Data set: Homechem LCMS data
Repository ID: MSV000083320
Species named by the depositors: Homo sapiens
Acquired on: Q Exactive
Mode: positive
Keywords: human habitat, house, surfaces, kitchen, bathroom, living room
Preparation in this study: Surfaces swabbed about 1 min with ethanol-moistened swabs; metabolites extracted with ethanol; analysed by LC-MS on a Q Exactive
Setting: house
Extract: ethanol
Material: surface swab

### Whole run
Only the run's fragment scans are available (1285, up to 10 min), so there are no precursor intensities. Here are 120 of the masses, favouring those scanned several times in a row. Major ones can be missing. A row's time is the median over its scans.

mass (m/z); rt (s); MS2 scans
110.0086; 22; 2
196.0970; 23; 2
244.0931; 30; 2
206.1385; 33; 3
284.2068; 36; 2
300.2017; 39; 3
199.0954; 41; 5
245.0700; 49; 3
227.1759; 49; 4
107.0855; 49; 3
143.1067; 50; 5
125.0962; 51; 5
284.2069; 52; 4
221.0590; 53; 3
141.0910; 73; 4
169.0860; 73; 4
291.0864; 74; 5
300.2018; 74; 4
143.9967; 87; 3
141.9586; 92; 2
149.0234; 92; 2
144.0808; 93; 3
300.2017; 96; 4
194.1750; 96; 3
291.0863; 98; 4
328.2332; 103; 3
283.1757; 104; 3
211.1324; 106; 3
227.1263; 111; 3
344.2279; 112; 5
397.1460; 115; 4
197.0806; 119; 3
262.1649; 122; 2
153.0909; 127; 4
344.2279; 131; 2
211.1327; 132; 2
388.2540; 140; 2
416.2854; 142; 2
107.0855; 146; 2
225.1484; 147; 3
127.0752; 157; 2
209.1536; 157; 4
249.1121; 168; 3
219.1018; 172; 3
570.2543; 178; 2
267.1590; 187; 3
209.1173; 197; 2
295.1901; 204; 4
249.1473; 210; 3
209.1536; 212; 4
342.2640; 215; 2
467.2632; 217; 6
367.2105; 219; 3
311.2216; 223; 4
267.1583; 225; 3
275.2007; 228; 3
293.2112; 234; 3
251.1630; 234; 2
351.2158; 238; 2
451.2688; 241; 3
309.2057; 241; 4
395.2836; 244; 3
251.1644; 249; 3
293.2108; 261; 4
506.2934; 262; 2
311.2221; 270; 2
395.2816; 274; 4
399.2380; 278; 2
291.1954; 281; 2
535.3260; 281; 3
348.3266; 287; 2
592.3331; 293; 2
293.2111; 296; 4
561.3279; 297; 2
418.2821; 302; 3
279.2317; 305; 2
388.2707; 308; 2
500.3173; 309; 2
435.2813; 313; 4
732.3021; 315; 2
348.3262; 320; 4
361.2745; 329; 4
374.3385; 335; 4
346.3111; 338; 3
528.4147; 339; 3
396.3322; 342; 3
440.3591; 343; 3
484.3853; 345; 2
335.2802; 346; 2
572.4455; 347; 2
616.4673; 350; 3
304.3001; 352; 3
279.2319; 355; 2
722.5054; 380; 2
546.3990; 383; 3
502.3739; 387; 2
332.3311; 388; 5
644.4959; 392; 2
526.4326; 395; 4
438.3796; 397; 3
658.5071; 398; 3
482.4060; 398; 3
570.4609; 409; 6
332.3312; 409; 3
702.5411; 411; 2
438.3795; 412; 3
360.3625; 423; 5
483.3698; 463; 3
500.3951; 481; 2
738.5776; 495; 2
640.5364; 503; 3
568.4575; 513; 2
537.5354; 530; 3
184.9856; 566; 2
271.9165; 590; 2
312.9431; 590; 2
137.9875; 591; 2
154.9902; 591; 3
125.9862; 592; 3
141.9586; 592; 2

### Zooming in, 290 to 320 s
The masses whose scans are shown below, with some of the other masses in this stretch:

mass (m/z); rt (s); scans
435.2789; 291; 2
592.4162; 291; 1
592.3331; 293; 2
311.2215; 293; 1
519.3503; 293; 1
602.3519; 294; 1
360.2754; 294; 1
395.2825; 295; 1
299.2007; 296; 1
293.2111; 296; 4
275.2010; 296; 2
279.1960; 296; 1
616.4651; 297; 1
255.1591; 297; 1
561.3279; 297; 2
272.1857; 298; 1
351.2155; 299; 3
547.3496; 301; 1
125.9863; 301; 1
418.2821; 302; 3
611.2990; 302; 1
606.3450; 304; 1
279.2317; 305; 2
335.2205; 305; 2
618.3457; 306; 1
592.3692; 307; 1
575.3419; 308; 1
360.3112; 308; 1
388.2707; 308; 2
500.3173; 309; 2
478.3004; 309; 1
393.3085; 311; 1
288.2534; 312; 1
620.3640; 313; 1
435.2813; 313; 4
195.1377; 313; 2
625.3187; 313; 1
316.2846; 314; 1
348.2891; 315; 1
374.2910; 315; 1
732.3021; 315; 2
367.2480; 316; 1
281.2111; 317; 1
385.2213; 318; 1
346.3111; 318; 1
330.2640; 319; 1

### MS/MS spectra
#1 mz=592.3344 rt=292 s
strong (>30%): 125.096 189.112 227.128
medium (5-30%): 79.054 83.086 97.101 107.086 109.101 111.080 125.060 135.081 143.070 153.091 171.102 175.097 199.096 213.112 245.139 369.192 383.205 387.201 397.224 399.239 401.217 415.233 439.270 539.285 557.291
Ion formula probably C28H50NO12+.
Peaks:
79.054: C6H7+
83.086: C6H11+
97.101: C7H13+
107.086: C8H11+
109.101: C8H13+
111.080: C7H11O+
125.060: C7H9O2+
125.096: C8H13O+
135.081: C9H11O+
143.070: C7H11O3+
153.091: C9H13O2+
171.102: C9H15O3+
175.097: C8H15O4+
189.112: C9H17O4+
199.096: C10H15O4+
213.112: C11H17O4+
227.128: C12H19O4+
245.139: C12H21O5+
369.192: C19H29O7+
383.205: C20H31O7+
387.201: C19H31O8+
399.239: C21H35O7+
401.217: C20H33O8+
415.233: C21H35O8+
439.270: C24H39O7+
539.285: C28H43O10+

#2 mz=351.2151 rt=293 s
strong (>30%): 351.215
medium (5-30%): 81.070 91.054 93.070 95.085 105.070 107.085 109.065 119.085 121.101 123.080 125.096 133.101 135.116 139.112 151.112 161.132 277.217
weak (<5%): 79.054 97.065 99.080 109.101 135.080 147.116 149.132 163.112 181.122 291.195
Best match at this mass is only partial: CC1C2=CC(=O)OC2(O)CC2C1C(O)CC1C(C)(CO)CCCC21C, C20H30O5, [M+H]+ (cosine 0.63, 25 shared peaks). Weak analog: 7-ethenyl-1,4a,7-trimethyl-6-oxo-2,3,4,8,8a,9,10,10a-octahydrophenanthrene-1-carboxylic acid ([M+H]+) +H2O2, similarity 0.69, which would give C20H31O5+. Losses from the precursor: C2H4O2 to 291.195. By mass alone: 163.112 C11H15O+, 161.132 C12H17+, 151.112 C10H15O+, 149.132 C11H17+, 139.112 C9H15O+, 135.116 C10H15+, 135.080 C9H11O+, 133.101 C10H13+, 125.096 C8H13O+, 123.080 C8H11O+, 121.101 C9H13+, 119.085 C9H11+, 109.101 C8H13+, 109.065 C7H9O+, 107.085 C8H11+, 105.070 C8H9+, 99.080 C6H11O+, 97.065 C6H9O+, 95.085 C7H11+, 93.070 C7H9+, 91.054 C7H7+, 81.070 C6H9+, 79.054 C6H7+. Commonly read as 91.054 (benzyl or tropylium), though other structures fit.

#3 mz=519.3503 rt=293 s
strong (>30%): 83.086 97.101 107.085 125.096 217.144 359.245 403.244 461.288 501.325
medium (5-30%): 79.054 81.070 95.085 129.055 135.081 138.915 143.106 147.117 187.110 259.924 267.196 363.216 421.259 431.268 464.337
Ion formula probably C27H51O9+.
Peaks:
79.054: C6H7+
81.070: C6H9+
83.086: C6H11+
95.085: C7H11+
97.101: C7H13+
107.085: C8H11+
125.096: C8H13O+
129.055: C6H9O3+
135.081: C9H11O+
143.106: C8H15O2+
147.117: C11H15+
217.144: C11H21O4+
267.196: C16H27O3+
421.259: C24H37O6+

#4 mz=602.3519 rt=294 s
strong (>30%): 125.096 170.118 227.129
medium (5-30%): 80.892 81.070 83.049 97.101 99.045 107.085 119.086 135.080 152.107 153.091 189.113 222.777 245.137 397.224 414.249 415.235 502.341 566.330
Ion formula probably C30H52NO11+.
Peaks:
81.070: C6H9+
83.049: C5H7O+
97.101: C7H13+
99.045: C5H7O2+
107.085: C8H11+
119.086: C9H11+
125.096: C8H13O+
135.080: C9H11O+
152.107: C9H14NO+
153.091: C9H13O2+
170.118: C9H16NO2+
189.113: C9H17O4+
245.137: C12H21O5+
414.249: C21H36NO7+

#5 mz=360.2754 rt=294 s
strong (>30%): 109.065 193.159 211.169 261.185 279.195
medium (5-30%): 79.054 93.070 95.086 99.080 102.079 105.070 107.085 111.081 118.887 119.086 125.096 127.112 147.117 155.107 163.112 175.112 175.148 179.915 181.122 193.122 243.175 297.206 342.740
Candidate ion formulas, none certain: C19H38NO5+, score 0.54. If C19H38NO5+: assigned ions: 297.206 C17H29O4+, 279.195 C17H27O3+, 261.185 C17H25O2+, 243.175 C17H23O+, 211.169 C13H23O2+, 193.159 C13H21O+, 193.122 C12H17O2+, 181.122 C11H17O2+, 175.148 C13H19+, 175.112 C12H15O+, 163.112 C11H15O+, 155.107 C9H15O2+, 147.117 C11H15+, 127.112 C8H15O+, 125.096 C8H13O+, 119.086 C9H11+, 111.081 C7H11O+, 109.065 C7H9O+, 107.085 C8H11+, 105.070 C8H9+, 99.080 C6H11O+, 95.086 C7H11+, 93.070 C7H9+, 79.054 C6H7+.

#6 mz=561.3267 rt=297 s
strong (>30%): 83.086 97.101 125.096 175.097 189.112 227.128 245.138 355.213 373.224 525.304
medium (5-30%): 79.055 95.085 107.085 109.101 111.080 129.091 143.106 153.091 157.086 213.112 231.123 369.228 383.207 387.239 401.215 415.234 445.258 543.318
Ion formula probably C28H49O11+.
Peaks:
79.055: C6H7+
83.086: C6H11+
95.085: C7H11+
97.101: C7H13+
107.085: C8H11+
109.101: C8H13+
111.080: C7H11O+
125.096: C8H13O+
129.091: C7H13O2+
143.106: C8H15O2+
153.091: C9H13O2+
157.086: C8H13O3+
175.097: C8H15O4+
189.112: C9H17O4+
213.112: C11H17O4+
227.128: C12H19O4+
231.123: C11H19O5+
245.138: C12H21O5+
369.228: C20H33O6+
383.207: C20H31O7+
415.234: C21H35O8+
445.258: C26H37O6+
525.304: C28H45O9+
543.318: C28H47O10+

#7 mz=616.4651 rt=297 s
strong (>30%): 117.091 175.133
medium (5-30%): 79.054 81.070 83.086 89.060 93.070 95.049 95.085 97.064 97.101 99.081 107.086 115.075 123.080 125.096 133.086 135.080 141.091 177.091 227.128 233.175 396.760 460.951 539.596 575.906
Tentatively PPG (10), CC(O)COC(C)COC(C)COC(C)COC(C)COC(C)COC(C)COC(C)COC(C)COC(C)CO (C30H62O11, [M+NH4]+).
Peaks:
79.054: C6H7+
81.070: C6H9+
83.086: C6H11+
89.060: C4H9O2+
93.070: C7H9+
95.049: C6H7O+
95.085: C7H11+
97.064: C6H9O+
97.101: C7H13+
99.081: C6H11O+
107.086: C8H11+
115.075: C6H11O2+
117.091: C6H13O2+
123.080: C8H11O+
125.096: C8H13O+
133.086: C6H13O3+
135.080: C9H11O+
141.091: C8H13O2+
175.133: C9H19O3+
177.091: C11H13O2+
227.128: C12H19O4+
233.175: C12H25O4+
Structure candidates for C30H62O11 [M+NH4]+, most likely first:
PPG (10), CC(O)COC(C)COC(C)COC(C)COC(C)COC(C)COC(C)COC(C)COC(C)COC(C)CO (66%)
CC(O)COC(C)COC(C)COC(C)COC(C)COCC(C)OCC(C)OCC(C)OCC(C)OCC(C)O (7%)
other (27%)

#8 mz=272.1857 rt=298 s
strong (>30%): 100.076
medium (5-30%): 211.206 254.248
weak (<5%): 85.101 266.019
Ion formula probably C14H26NO4+.
Peaks:
100.076: C5H10NO+

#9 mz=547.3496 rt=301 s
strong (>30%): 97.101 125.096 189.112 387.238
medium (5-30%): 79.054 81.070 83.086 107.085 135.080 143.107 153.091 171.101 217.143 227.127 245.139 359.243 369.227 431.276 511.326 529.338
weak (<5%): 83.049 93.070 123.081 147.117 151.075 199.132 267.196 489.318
C28H51O10+; most likely C28H50O10 as [M+H]+. No structure assigned.
Peaks:
79.054: C6H7+
81.070: C6H9+
83.049: C5H7O+
83.086: C6H11+
93.070: C7H9+
97.101: C7H13+
107.085: C8H11+
125.096: C8H13O+
135.080: C9H11O+
143.107: C8H15O2+
153.091: C9H13O2+
171.101: C9H15O3+
189.112: C9H17O4+
199.132: C11H19O3+
217.143: C11H21O4+
227.127: C12H19O4+
267.196: C16H27O3+
359.243: C19H35O6+
369.227: C20H33O6+
387.238: C20H35O7+
511.326: C28H47O8+
529.338: C28H49O9+

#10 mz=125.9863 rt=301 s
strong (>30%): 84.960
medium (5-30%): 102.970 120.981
Reads as calcium adduct ion (CaC3H4NO2+).

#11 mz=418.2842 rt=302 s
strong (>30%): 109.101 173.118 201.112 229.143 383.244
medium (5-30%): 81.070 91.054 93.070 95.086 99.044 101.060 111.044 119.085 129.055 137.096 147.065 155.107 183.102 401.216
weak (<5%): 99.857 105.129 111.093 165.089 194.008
By mass alone: 173.118 C9H17O3+, 155.107 C9H15O2+, 147.065 C6H11O4+, 137.096 C9H13O+, 129.055 C6H9O3+, 119.085 C9H11+, 111.044 C6H7O2+, 109.101 C8H13+, 101.060 C5H9O2+, 99.044 C5H7O2+, 95.086 C7H11+, 93.070 C7H9+, 91.054 C7H7+, 81.070 C6H9+.

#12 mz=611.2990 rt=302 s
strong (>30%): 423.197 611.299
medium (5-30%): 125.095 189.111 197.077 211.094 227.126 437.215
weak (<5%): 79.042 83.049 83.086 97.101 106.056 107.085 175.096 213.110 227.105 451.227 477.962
By mass alone: 107.085 C8H11+, 97.101 C7H13+, 83.086 C6H11+, 83.049 C5H7O+.

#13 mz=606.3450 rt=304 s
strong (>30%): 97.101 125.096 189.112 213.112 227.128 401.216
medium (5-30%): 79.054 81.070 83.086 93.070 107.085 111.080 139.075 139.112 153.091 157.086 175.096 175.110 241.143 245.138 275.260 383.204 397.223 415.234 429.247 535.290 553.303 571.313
Ion formula probably C29H52NO12+.
Peaks:
79.054: C6H7+
81.070: C6H9+
83.086: C6H11+
93.070: C7H9+
97.101: C7H13+
107.085: C8H11+
111.080: C7H11O+
125.096: C8H13O+
139.075: C8H11O2+
139.112: C9H15O+
153.091: C9H13O2+
157.086: C8H13O3+
175.096: C8H15O4+
189.112: C9H17O4+
213.112: C11H17O4+
227.128: C12H19O4+
241.143: C13H21O4+
245.138: C12H21O5+
397.223: C21H33O7+
401.216: C20H33O8+
415.234: C21H35O8+
429.247: C22H37O8+
535.290: C29H43O9+
571.313: C29H47O11+

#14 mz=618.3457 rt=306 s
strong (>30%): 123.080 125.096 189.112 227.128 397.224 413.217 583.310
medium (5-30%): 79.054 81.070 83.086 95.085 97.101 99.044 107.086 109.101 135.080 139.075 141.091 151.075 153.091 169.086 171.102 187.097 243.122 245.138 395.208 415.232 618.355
By mass alone: 171.102 C9H15O3+, 153.091 C9H13O2+, 141.091 C8H13O2+, 135.080 C9H11O+, 125.096 C8H13O+, 123.080 C8H11O+, 109.101 C8H13+, 107.086 C8H11+, 99.044 C5H7O2+, 97.101 C7H13+, 95.085 C7H11+, 83.086 C6H11+, 81.070 C6H9+, 79.054 C6H7+.

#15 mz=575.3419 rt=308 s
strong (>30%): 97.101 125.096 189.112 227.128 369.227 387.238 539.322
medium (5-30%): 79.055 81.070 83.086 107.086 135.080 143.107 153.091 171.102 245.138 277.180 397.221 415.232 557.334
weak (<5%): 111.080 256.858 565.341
Ion formula probably C29H51O11+.
Peaks:
79.055: C6H7+
81.070: C6H9+
83.086: C6H11+
97.101: C7H13+
107.086: C8H11+
111.080: C7H11O+
125.096: C8H13O+
135.080: C9H11O+
143.107: C8H15O2+
153.091: C9H13O2+
171.102: C9H15O3+
189.112: C9H17O4+
227.128: C12H19O4+
245.138: C12H21O5+
277.180: C17H25O3+
369.227: C20H33O6+
387.238: C20H35O7+
397.221: C21H33O7+
415.232: C21H35O8+
539.322: C29H47O9+
557.334: C29H49O10+

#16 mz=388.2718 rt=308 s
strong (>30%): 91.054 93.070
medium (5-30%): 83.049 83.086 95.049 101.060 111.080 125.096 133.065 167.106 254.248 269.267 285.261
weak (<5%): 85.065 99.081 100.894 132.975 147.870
By mass alone: 111.080 C7H11O+, 101.060 C5H9O2+, 95.049 C6H7O+, 93.070 C7H9+, 91.054 C7H7+, 83.086 C6H11+, 83.049 C5H7O+. Commonly read as 91.054 (benzyl or tropylium), though other structures fit.

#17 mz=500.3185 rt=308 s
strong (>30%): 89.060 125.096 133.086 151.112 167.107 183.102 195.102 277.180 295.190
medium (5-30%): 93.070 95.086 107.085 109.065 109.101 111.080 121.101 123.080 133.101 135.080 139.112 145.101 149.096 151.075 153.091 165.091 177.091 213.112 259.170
By mass alone: 151.112 C10H15O+, 149.096 C10H13O+, 145.101 C11H13+, 139.112 C9H15O+, 135.080 C9H11O+, 133.101 C10H13+, 133.086 C6H13O3+, 125.096 C8H13O+, 123.080 C8H11O+, 121.101 C9H13+, 111.080 C7H11O+, 109.101 C8H13+, 109.065 C7H9O+, 107.085 C8H11+, 95.086 C7H11+, 93.070 C7H9+, 89.060 C4H9O2+. Commonly read as 133.086 (polyethylene glycol unit), 89.060 (polyethylene glycol unit), though other structures fit.

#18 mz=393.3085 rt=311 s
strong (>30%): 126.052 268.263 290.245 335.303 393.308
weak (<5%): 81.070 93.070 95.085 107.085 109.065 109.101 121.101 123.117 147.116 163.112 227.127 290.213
Likely Myristamidopropyl betaine, CCCCCCCCCCCCCC(=O)NCCC[N+](C)(C)CC(=O)[O-] or a close isomer (C21H42N2O3, [M+Na]+). Likely class: Carboxylic acids and derivatives.
Peaks:
81.070: C6H9+
95.085: C7H11+
107.085: C8H11+
126.052: C4H9NNaO2+
268.263: C17H34NO+
290.245: C17H33NNaO+
335.303: C19H40N2NaO+
393.308: C21H42N2NaO3+ (precursor)

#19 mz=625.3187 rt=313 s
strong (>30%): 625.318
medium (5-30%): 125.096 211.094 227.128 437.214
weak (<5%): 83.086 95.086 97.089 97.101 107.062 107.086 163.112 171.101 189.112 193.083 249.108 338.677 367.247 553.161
Ion formula probably C30H50NaO12+.
Peaks:
97.101: C7H13+
107.086: C8H11+
125.096: C8H13O+
171.101: C9H15O3+
189.112: C9H17O4+
211.094: C9H16NaO4+
227.128: C12H19O4+
437.214: C21H34NaO8+
625.318: C30H50NaO12+ (precursor)

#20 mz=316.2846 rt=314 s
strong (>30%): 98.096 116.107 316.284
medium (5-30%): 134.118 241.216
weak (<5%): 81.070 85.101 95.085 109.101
C18H38NO3+; most likely C18H37NO3 as [M+H]+. No structure assigned. Likely class: Fatty Acyls.
Peaks:
81.070: C6H9+
95.085: C7H11+
98.096: C6H12N+
116.107: C6H14NO+
134.118: C6H16NO2+
241.216: C15H29O2+
316.284: C18H38NO3+ (precursor)
Structure candidates for C18H37NO3 [M+H]+, most likely first:
N,N-bis(2-hydroxypropyl)dodecanamide, CCCCCCCCCCCC(=O)N(CC(C)O)CC(C)O (24%)
other (76%)

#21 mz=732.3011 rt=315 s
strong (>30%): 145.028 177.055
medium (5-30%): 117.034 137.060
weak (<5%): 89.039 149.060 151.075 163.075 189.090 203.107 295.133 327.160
Tentatively COc1cc(C=CC(=O)OCC(Cc2ccc(O)c(OC)c2)C(COC(=O)C=Cc2ccc(O)c(OC)c2)Cc2ccc(O)c(OC)c2)ccc1O (C40H42O12, [M+NH4]+). Likely class: Dibenzylbutane lignans.
Peaks:
117.034: C8H5O+
137.060: C8H9O2+
145.028: C9H5O2+
151.075: C9H11O2+
177.055: C10H9O3+
203.107: C13H15O2+
Structure candidates for C40H42O12 [M+NH4]+, most likely first:
COc1cc(C=CC(=O)OCC(Cc2ccc(O)c(OC)c2)C(COC(=O)C=Cc2ccc(O)c(OC)c2)Cc2ccc(O)c(OC)c2)ccc1O (65%)
COc1ccc(C=CC(=O)OCC(Cc2ccc(O)c(OC)c2)C(COC(=O)C=Cc2ccc(O)c(OC)c2)Cc2ccc(O)c(OC)c2)cc1O (7%)
other (28%)

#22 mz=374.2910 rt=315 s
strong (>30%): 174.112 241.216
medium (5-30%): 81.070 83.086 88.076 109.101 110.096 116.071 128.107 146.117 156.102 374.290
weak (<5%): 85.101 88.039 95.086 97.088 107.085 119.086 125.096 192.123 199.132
C20H40NO5+; most likely C20H39NO5 as [M+H]+. No structure assigned.
Peaks:
81.070: C6H9+
83.086: C6H11+
85.101: C6H13+
88.076: C4H10NO+
95.086: C7H11+
109.101: C8H13+
110.096: C7H12N+
116.071: C5H10NO2+
119.086: C9H11+
128.107: C7H14NO+
146.117: C7H16NO2+
156.102: C8H14NO2+
174.112: C8H16NO3+
241.216: C15H29O2+
374.290: C20H40NO5+ (precursor)

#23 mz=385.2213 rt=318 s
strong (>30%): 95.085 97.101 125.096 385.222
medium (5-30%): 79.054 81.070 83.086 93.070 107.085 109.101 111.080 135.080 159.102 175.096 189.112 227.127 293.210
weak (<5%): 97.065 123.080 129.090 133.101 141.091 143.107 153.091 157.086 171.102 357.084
Candidate ion formulas, none certain: C20H33O7+, score 0.63. If C20H33O7+: peaks explained: 227.127 C12H19O4+, 189.112 C9H17O4+, 175.096 C8H15O4+, 171.102 C9H15O3+, 159.102 C8H15O3+, 157.086 C8H13O3+, 135.080 C9H11O+, 125.096 C8H13O+, 111.080 C7H11O+, 109.101 C8H13+, 107.085 C8H11+, 97.101 C7H13+, 95.085 C7H11+, 93.070 C7H9+, 83.086 C6H11+, 81.070 C6H9+, 79.054 C6H7+.

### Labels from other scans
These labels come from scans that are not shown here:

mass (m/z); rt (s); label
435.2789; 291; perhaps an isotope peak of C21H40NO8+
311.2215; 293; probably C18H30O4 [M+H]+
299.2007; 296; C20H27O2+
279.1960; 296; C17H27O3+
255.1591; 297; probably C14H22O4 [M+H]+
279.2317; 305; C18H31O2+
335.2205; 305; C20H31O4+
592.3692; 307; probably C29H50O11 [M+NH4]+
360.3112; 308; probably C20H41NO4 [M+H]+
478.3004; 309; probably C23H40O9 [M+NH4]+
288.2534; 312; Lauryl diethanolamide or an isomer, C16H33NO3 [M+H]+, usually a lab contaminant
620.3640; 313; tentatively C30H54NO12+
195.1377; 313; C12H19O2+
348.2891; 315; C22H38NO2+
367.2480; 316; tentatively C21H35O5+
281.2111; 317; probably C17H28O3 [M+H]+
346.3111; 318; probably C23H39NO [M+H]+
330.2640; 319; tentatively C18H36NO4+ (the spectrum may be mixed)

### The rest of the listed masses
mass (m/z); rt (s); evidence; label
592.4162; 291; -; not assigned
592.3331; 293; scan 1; tentatively C28H50NO12+
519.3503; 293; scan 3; tentatively C27H51O9+
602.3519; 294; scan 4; tentatively C30H52NO11+
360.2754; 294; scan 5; not assigned
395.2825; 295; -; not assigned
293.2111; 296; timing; probably [M+H-H2O]+ of the molecule that gives 311.2215 (C18H30O4)
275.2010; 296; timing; probably [M+H-2H2O]+ of the molecule that gives 311.2215 (C18H30O4)
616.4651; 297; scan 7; tentatively PPG (10), C30H62O11 [M+NH4]+, usually a lab contaminant
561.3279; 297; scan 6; tentatively C28H49O11+
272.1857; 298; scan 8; tentatively C14H26NO4+
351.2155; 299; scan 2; not assigned
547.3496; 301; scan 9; probably C28H50O10 [M+H]+
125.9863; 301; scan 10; probably a calcium adduct ion
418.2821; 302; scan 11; not assigned
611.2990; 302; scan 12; not assigned
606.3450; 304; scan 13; tentatively C29H52NO12+
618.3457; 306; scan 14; not assigned
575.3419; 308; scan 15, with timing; probably [M+H]+ of the molecule that gives 592.3692 (C29H50O11)
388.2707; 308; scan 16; not assigned
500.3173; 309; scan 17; not assigned
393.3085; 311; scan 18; likely Myristamidopropyl betaine or an isomer, C21H42N2O3 [M+Na]+, usually a lab contaminant
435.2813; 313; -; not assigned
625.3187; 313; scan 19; tentatively C30H50NaO12+
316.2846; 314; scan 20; probably C18H37NO3 [M+H]+
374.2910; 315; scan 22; probably C20H39NO5 [M+H]+
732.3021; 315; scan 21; tentatively COc1cc(C=CC(=O)OCC(Cc2ccc(O)c(OC)c2)C(COC(=O)C=Cc2ccc(O)c(OC)c2)Cc2ccc(O)c(OC)c2)ccc1O, C40H42O12 [M+NH4]+
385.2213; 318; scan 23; not assigned

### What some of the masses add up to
- At 293 s, 3 masses probably come from one molecule, C18H30O4: 311.2215 [M+H]+, 293.2111 [M+H-H2O]+ and 275.2010 [M+H-2H2O]+.
- At 307 s, 2 masses probably come from one molecule, C29H50O11: 592.3692 [M+NH4]+ and 575.3419 [M+H]+.